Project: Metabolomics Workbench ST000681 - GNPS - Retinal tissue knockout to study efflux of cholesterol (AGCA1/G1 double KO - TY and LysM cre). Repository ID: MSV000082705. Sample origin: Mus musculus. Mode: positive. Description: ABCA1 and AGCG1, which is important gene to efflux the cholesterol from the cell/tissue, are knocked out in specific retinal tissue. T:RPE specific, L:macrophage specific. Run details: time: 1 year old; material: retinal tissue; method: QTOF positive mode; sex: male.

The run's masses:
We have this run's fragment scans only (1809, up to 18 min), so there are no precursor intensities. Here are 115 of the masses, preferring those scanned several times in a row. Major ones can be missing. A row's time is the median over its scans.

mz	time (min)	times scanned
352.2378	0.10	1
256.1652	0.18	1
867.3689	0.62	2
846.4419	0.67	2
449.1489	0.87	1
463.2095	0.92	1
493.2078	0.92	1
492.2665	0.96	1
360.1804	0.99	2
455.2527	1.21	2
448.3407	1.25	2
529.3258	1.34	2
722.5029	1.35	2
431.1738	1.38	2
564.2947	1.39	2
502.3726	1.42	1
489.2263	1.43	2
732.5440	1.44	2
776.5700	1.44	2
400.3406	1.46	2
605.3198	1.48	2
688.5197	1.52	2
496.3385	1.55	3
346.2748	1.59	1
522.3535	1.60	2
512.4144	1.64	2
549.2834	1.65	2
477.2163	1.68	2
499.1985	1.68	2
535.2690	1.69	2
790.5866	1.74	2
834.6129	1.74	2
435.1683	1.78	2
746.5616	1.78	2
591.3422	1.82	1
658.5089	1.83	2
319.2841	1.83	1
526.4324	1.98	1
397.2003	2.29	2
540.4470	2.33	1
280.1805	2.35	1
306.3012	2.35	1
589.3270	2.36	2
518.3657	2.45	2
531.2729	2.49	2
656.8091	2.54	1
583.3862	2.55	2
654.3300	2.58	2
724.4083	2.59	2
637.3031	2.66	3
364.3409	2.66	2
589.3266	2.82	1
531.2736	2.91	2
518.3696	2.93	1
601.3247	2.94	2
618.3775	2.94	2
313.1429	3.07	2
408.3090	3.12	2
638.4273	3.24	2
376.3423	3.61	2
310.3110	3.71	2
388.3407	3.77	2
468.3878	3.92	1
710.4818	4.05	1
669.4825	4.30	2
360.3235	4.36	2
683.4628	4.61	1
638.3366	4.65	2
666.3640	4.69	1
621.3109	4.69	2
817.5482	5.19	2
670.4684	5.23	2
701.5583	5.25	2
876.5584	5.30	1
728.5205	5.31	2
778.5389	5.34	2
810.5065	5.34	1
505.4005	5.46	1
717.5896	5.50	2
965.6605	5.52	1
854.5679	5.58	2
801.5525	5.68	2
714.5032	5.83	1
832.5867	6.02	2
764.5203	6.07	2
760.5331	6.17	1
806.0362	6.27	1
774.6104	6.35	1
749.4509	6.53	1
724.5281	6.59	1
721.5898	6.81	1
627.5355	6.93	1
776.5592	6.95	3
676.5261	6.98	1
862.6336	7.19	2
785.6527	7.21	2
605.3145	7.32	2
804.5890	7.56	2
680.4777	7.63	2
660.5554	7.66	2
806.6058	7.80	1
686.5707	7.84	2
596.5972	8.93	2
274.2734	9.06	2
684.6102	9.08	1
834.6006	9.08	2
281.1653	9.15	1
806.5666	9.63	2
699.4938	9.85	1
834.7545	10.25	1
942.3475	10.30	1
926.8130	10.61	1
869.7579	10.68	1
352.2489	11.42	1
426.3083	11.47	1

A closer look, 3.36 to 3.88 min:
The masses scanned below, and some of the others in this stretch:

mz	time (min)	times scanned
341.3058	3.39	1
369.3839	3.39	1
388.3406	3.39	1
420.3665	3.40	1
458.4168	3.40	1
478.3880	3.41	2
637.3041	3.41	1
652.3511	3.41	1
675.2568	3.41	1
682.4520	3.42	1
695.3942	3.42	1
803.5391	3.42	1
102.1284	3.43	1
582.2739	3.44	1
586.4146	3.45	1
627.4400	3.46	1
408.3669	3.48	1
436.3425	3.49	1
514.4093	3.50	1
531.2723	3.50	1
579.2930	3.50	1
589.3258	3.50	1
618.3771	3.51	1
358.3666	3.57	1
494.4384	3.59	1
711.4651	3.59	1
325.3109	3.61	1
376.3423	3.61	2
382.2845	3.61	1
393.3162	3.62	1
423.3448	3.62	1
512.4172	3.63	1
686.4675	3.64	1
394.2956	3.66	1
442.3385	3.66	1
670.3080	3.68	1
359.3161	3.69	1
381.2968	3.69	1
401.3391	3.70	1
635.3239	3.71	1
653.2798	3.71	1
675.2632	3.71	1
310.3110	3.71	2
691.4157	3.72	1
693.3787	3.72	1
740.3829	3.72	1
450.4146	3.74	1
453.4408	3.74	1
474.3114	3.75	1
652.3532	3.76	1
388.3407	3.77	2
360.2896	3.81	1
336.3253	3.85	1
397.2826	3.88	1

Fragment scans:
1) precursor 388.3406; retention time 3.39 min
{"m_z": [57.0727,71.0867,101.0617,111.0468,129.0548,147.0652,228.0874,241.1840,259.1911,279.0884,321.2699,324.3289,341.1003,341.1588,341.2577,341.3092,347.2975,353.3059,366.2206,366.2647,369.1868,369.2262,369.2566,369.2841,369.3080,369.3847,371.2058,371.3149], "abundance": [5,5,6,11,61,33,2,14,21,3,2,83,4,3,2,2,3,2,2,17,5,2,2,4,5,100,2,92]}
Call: Tentative composition C22H46NO4+. A better scan would help confirm this.

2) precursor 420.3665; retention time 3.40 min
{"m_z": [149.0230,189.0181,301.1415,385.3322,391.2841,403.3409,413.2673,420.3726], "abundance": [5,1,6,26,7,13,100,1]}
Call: Tentative composition C23H50NO5+. A better scan would help confirm this. Some main peaks are unassigned, so the spectrum may be mixed.

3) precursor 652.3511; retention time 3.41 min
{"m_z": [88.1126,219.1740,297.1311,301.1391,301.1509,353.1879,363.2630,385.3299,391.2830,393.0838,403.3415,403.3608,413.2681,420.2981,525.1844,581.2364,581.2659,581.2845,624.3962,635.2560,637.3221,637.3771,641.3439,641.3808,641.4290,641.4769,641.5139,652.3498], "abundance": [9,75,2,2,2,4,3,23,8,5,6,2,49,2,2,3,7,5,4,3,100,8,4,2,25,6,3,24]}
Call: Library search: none. Ranked ion formulas (unconfirmed): C37H50NO9+, score 0.09. Small ions: 88.1126 C5H14N+.

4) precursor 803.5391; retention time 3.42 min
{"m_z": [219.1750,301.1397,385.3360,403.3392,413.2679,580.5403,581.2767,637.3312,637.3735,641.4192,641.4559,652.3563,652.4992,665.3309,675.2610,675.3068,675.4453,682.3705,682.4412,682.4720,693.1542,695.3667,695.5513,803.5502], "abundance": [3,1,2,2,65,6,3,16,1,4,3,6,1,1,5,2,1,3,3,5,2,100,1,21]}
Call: Tentative composition C48H76NaO8+. A better scan would help confirm this. Some main peaks are unassigned, so the spectrum may be mixed.

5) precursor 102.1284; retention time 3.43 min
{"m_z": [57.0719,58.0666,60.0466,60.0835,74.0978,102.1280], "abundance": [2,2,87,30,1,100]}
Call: Tentative composition C6H16N+.

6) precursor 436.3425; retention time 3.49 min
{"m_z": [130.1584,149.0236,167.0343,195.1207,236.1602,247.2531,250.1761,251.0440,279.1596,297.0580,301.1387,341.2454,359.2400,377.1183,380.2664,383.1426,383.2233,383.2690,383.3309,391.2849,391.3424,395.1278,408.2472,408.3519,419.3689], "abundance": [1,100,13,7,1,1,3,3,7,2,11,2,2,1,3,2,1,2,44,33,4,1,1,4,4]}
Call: Tentative composition C26H46NO4+. A better scan would help confirm this. Confidence 0.79.
Peak assignments:
- 149.0236 = C8H5O3+
- 167.0343 = C8H7O4+
- 279.1596 = C16H23O4+
- 391.2849 = C24H39O4+ (C2H7N lost)
Candidates for C26H42O4 [M+NH4]+, with the chance of each:
- 0.10 Dinonyl phthalate, CCCCCCCCCOC(=O)c1ccccc1C(=O)OCCCCCCCCC
- 0.04 bis(2-ethylheptyl) benzene-1,2-dicarboxylate, CCCCCC(CC)COC(=O)c1ccccc1C(=O)OCC(CC)CCCCC
- 0.04 Octyl decyl phthalate, CCCCCCCCCCOC(=O)c1ccccc1C(=O)OCCCCCCCC
- 0.04 2-octadecoxycarbonylbenzoic acid, CCCCCCCCCCCCCCCCCCOC(=O)c1ccccc1C(=O)O
- 0.78 not listed

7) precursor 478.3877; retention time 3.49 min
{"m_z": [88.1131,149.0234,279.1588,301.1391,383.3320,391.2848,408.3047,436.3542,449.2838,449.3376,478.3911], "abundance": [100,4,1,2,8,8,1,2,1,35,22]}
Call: Tentative composition C29H52NO4+. Confidence 0.50.
Peak assignments:
- 88.1131 = C5H14N+
- 383.3320 = C27H43O+
- 391.2848 = C24H39O4+ (C5H13N lost)
- 478.3911 = precursor

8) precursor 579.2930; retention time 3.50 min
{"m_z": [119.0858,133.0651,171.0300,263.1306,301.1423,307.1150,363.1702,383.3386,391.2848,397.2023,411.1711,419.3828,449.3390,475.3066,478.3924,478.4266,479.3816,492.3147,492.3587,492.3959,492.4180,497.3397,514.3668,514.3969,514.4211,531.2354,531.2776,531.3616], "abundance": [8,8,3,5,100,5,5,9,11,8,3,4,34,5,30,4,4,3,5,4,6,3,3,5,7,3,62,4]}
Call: Tentative composition C32H44NaO8+. Some main peaks are unassigned, so the spectrum may be mixed.

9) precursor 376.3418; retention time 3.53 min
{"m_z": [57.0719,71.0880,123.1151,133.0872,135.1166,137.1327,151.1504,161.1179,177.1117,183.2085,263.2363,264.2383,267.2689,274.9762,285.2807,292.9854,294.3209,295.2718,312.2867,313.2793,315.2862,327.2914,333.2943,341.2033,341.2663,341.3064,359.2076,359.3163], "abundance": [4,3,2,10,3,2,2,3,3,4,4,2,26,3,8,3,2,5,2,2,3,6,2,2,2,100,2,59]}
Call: Ion C21H46NO4+, likely [M+NH4]+ of C21H42O4; structure open. Confidence 0.96. Likely class: Glycerolipids.
Peak assignments:
- 263.2363 = C18H31O+
- 267.2689 = C18H35O+
- 285.2807 = C18H37O2+ (C3H9NO2 lost)
- 327.2914 = C20H39O3+
- 341.3064 = C21H41O3+ (H2O + NH3 lost)
- 359.3163 = C21H43O4+ (NH3 lost)

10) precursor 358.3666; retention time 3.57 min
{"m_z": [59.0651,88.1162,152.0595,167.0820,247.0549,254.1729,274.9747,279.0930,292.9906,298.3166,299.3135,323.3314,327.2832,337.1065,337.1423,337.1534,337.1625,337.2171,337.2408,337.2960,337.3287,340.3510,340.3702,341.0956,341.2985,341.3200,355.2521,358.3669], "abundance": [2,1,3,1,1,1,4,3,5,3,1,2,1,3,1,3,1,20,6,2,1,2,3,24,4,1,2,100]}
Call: Tentative composition C22H48NO2+. A better scan would help confirm this.

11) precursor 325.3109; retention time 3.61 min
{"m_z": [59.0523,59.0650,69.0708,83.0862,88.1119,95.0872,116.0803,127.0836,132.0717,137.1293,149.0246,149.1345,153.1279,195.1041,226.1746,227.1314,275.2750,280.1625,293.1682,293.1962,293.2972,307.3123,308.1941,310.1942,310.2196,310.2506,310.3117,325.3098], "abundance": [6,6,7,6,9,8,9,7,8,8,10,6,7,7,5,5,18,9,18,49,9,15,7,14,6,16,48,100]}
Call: Tentative composition C21H41O2+. This spectrum alone may not be enough to confirm it.

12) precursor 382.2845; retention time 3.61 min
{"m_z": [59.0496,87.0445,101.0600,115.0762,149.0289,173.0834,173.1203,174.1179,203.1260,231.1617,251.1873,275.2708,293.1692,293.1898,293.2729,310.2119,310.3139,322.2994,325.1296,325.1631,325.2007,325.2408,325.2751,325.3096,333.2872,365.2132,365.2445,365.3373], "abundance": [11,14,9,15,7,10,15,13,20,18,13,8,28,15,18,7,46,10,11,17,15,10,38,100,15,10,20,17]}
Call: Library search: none. No confident formula. Small ions: 115.0762 C6H11O2+, 87.0445 C4H7O2+, 59.0496 C3H7O+.

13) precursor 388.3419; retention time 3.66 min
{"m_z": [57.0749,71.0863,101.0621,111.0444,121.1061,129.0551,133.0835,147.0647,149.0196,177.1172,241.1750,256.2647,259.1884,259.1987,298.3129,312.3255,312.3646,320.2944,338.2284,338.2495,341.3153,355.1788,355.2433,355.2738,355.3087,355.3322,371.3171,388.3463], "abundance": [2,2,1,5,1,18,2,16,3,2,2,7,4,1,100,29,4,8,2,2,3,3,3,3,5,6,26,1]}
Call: Tentative composition C22H46NO4+. Confidence 0.86. Likely class: Fatty Acyls.
Peak assignments:
- 111.0444 = C6H7O2+
- 129.0551 = C6H9O3+
- 147.0647 = C6H11O4+
- 256.2647 = C16H34NO+
- 298.3129 = C19H40NO+ (C3H6O3 lost)
- 312.3255 = C20H42NO+ (C2H4O3 lost)
- 320.2944 = C21H38NO+
- 371.3171 = C22H43O4+ (NH3 lost)
- 388.3463 = precursor

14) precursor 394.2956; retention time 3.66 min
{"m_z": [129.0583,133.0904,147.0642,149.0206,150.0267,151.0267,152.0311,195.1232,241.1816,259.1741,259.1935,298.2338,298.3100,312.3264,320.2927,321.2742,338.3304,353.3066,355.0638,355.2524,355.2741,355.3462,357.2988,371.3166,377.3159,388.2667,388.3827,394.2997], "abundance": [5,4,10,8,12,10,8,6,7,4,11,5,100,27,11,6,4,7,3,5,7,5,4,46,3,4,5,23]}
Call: Tentative composition C23H40NO4+.

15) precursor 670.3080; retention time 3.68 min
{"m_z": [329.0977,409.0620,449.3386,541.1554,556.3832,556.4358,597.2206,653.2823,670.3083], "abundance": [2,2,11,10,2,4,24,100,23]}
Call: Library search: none. No confident formula. Neutral losses: NH3 to 653.2823.

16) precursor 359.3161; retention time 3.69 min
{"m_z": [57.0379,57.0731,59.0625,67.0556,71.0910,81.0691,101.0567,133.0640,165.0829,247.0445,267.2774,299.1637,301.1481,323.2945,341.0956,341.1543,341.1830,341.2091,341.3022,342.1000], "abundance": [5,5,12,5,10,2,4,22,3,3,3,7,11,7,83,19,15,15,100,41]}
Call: Elutes with scan 9, and the two masses fit one molecule, C21H42O4, as [M+NH4]+ there and [M+H]+ here. The ion is then C21H43O4+.

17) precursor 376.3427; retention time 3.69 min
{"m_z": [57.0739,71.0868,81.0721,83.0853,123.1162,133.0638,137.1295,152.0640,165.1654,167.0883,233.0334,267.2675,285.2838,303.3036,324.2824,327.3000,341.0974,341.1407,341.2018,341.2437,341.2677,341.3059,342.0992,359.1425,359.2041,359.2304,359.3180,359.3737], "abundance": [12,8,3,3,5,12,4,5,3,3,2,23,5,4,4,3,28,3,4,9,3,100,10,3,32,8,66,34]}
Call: Ion C21H46NO4+, likely [M+NH4]+ of C21H42O4; structure open. Confidence 0.92. Likely class: Glycerolipids.
Peak assignments:
- 123.1162 = C9H15+
- 267.2675 = C18H35O+
- 341.3059 = C21H41O3+ (H2O + NH3 lost)
- 359.3180 = C21H43O4+ (NH3 lost)

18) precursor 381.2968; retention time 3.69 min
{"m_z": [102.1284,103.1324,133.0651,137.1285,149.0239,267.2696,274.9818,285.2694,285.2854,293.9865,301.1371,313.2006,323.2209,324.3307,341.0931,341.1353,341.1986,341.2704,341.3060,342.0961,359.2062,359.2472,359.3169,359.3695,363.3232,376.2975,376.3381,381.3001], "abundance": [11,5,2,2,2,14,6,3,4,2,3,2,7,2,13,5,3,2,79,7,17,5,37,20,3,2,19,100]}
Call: Elutes with scan 9, and together they fit one molecule, C21H42O4, as [M+NH4]+ there and [M+Na]+ here. The ion is then C21H42NaO4+.

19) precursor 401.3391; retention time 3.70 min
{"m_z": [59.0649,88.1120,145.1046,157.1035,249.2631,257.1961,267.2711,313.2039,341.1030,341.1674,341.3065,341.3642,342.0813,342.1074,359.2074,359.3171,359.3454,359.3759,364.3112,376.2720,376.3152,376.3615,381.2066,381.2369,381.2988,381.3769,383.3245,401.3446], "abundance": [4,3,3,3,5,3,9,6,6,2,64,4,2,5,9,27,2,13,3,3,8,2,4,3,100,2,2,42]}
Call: Tentative composition C27H45O2+. A better scan would help confirm this. Some main peaks are unassigned, so the spectrum may be mixed.

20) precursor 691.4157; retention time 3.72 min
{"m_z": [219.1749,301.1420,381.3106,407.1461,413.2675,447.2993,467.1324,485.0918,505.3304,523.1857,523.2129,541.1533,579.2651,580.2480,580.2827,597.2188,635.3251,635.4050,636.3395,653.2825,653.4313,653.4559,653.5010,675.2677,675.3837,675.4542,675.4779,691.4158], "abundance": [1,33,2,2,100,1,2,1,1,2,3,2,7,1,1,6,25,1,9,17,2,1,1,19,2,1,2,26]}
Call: Ion C40H60NaO8+, likely [M+Na]+ of C40H60O8; structure open. Confidence 0.74.
Peak assignments:
- 301.1420 = C16H22NaO4+
- 691.4158 = precursor
Candidates for C40H60O8 [M+Na]+, with the chance of each:
- 0.14 CCC(C)C(=O)c1c(O)c(CC=C(C)C)c(O)c(C(CCCCC(C)C)c2c(O)c(CC=C(C)C)c(O)c(C(O)C(C)CC)c2O)c1O (in silico)
- 0.86 not listed

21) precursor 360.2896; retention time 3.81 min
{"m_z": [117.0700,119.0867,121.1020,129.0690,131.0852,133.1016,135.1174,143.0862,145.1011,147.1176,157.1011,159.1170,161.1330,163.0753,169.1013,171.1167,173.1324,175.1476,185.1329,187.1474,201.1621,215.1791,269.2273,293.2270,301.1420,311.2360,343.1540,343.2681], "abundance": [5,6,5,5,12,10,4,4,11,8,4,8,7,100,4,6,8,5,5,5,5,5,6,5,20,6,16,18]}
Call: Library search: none. Ranked ion formulas (unconfirmed): C23H38NO2+, score 0.72. If right, neutral C23H37NO2, [M+H]+. If C23H38NO2+: peaks explained: 311.2360 C22H31O+, 293.2270 C22H29+, 269.2273 C20H29+, 215.1791 C16H23+, 187.1474 C14H19+, 185.1329 C14H17+, 175.1476 C13H19+, 173.1324 C13H17+, 171.1167 C13H15+, 169.1013 C13H13+, 163.0753 C10H11O2+, 161.1330 C12H17+, 159.1170 C12H15+, 157.1011 C12H13+, 147.1176 C11H15+, 145.1011 C11H13+, 143.0862 C11H11+, 135.1174 C10H15+, 133.1016 C10H13+, 131.0852 C10H11+, 121.1020 C9H13+, 119.0867 C9H11+, 117.0700 C9H9+.

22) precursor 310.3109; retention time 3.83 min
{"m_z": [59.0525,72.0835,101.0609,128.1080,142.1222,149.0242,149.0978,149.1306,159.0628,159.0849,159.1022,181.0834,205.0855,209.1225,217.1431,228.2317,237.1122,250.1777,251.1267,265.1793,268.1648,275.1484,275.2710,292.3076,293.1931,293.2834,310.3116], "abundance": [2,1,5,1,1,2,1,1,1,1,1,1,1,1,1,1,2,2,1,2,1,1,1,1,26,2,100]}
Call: Tentative composition C20H40NO+. This spectrum alone may not be enough to confirm it.

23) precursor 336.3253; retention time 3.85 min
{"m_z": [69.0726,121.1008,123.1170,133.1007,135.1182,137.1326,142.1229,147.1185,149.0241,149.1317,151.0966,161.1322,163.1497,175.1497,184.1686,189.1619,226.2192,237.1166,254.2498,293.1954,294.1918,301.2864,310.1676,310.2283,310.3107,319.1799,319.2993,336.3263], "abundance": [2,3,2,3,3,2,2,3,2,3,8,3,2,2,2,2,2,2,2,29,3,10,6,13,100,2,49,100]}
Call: Tentative composition C22H42NO+. Confidence 0.65.
Peak assignments:
- 310.3107 = C20H40NO+ (C2H2 lost)
- 319.2993 = C22H39O+ (NH3 lost)
- 336.3263 = precursor

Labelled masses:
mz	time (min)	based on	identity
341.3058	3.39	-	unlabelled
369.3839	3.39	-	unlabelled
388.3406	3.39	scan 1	tentatively C22H46NO4+
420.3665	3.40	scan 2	tentatively C23H50NO5+ (the spectrum may be mixed)
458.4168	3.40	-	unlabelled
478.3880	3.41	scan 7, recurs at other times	tentatively C29H52NO4+ (perhaps background, or a peak's tail)
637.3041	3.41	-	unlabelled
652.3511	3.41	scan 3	unlabelled
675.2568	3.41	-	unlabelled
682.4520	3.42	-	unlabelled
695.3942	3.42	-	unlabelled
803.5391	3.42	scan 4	tentatively C48H76NaO8+ (the spectrum may be mixed)
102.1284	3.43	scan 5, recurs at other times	tentatively C6H16N+ (perhaps background, or a peak's tail)
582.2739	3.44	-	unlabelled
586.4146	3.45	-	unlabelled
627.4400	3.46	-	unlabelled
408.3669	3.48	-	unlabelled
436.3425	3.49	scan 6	tentatively C26H46NO4+
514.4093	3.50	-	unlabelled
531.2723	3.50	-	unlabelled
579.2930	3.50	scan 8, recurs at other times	tentatively C32H44NaO8+ (the spectrum may be mixed) (perhaps background, or a peak's tail)
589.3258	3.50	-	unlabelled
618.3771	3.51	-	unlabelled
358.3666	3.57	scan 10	tentatively C22H48NO2+
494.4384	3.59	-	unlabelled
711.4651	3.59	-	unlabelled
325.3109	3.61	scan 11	tentatively C21H41O2+
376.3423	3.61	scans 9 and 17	probably C21H42O4 [M+NH4]+
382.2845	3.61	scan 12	unlabelled
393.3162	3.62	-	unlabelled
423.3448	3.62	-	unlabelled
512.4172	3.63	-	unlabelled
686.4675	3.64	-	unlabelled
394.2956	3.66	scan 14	tentatively C23H40NO4+
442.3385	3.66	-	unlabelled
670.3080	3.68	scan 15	unlabelled
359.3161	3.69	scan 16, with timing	probably [M+H]+ of the molecule that gives 376.3423 (C21H42O4)
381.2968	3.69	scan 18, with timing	probably [M+Na]+ of the molecule that gives 376.3423 (C21H42O4)
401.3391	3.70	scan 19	tentatively C27H45O2+ (the spectrum may be mixed)
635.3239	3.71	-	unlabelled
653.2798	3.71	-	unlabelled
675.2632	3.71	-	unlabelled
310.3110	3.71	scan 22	tentatively C20H40NO+
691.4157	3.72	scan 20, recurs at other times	probably C40H60O8 [M+Na]+ (perhaps background, or a peak's tail)
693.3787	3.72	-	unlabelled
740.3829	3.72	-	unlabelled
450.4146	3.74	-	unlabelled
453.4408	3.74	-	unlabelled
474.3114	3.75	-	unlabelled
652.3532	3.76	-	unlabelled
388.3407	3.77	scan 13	tentatively C22H46NO4+
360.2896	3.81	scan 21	unlabelled
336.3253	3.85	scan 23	tentatively C22H42NO+
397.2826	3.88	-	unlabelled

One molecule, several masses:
- At 3.61 min, 3 masses probably come from one molecule, C21H42O4: 376.3423 [M+NH4]+, 359.3161 [M+H]+ and 381.2968 [M+Na]+.